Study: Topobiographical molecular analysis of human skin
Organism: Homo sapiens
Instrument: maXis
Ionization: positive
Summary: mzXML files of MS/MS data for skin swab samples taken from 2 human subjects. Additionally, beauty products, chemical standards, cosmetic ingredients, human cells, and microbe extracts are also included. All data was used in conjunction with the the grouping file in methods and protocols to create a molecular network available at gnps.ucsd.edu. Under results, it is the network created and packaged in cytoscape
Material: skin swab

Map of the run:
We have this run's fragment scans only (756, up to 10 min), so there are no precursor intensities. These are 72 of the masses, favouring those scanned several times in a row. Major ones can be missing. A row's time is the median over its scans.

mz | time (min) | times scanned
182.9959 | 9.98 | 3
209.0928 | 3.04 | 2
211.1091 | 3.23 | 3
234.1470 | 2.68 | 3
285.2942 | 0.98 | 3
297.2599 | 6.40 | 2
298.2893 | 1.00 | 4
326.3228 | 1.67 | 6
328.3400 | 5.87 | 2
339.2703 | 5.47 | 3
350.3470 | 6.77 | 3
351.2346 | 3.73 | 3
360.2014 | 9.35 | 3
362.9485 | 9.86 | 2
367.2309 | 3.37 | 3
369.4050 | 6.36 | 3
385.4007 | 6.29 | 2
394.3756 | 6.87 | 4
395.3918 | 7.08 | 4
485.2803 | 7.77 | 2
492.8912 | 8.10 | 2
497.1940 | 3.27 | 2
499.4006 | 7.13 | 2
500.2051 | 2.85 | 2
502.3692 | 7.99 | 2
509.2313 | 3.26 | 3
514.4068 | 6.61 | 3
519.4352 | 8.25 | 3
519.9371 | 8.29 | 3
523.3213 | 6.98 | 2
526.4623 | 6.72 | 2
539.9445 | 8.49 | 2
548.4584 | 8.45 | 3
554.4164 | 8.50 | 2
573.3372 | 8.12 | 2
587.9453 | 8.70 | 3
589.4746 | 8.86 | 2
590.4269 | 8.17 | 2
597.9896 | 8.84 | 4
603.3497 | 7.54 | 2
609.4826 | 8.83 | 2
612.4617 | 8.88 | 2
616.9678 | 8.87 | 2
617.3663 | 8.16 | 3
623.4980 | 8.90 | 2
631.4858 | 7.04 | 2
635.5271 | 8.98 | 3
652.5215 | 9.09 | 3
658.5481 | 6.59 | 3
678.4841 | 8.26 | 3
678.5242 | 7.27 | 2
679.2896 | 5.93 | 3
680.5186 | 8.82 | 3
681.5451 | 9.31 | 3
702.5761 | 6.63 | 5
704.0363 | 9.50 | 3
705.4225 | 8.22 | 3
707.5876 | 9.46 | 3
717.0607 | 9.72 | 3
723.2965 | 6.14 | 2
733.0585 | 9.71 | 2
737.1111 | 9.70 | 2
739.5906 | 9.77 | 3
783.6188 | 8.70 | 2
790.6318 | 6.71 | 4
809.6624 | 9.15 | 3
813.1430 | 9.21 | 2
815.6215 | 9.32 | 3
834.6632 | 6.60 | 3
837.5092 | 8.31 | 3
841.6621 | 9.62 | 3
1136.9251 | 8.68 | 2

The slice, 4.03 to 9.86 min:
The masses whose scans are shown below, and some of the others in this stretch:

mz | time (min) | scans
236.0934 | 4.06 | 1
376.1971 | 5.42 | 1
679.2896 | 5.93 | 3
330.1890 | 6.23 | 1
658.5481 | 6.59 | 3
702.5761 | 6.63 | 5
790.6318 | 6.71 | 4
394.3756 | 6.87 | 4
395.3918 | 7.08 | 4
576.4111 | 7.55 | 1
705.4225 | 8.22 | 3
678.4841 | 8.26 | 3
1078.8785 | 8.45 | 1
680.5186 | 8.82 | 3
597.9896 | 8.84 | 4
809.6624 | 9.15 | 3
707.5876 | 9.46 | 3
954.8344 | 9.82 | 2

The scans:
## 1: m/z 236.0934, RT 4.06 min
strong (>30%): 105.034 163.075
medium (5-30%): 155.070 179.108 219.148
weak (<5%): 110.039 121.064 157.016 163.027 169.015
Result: Tentative composition C12H14NO4+.
Peak assignments: m/z 105.034 C7H5O+; m/z 121.064 C8H9O+; m/z 155.070 C8H11O3+; m/z 163.075 C10H11O2+

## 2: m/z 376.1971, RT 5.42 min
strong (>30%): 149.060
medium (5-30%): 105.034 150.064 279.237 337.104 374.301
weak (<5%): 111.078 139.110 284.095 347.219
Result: Likely formula C17H26O8 ([M+NH4]+, ion C17H30NO8+).
Possible structures for C17H26O8 [M+NH4]+ (probability): O=C(OCCOCCOCCOCCOCCOO)c1ccccc1 (in silico): 0.11; not listed: 0.89
Peak assignments: m/z 105.034 C7H5O+; m/z 111.078 C7H11O+; m/z 139.110 C9H15O+; m/z 149.060 C9H9O2+

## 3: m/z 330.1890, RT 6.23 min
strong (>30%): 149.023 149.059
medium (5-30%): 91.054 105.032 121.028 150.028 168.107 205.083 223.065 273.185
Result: Tentative composition C16H28NO6+. This spectrum alone may not be enough to confirm it.
Peak assignments: m/z 91.054 C7H7+; m/z 105.032 C7H5O+; m/z 121.028 C7H5O2+; m/z 149.023 C8H5O3+; m/z 149.059 C9H9O2+

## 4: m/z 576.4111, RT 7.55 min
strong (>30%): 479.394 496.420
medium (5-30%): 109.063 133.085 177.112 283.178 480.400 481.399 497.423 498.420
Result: Tentative composition C30H58NO9+. This scan alone may not settle the call.

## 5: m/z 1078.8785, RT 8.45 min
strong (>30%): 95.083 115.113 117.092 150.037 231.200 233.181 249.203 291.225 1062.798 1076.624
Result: Tentative composition C71H116NO6+. This scan alone may not settle the call.
Peak assignments: m/z 95.083 C7H11+; m/z 115.113 C7H15O+; m/z 117.092 C6H13O2+; m/z 150.037 C4H8NO5+; m/z 249.203 C13H29O4+

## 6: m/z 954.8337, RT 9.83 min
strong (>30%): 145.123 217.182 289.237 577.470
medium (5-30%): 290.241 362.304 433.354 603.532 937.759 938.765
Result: Tentative composition C61H110NO6+. What was isolated is the M+2 isotope of that ion.

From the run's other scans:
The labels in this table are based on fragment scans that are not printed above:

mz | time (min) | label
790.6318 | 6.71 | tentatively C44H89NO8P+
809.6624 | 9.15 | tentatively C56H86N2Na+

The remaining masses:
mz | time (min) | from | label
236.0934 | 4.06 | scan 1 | tentatively C12H14NO4+
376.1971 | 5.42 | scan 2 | probably C17H26O8 [M+NH4]+
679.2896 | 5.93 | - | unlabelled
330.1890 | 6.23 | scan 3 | tentatively C16H28NO6+
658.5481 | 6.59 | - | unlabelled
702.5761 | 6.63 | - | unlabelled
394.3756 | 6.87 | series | likely an ethoxylated polymer, one of a series with steps of C2H4O
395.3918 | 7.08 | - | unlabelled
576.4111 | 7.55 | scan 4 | tentatively C30H58NO9+
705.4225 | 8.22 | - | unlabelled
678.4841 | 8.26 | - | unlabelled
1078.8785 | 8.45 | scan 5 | tentatively C71H116NO6+
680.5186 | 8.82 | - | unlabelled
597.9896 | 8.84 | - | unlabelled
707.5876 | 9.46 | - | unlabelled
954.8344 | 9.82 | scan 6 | perhaps an isotope peak of C61H110NO6+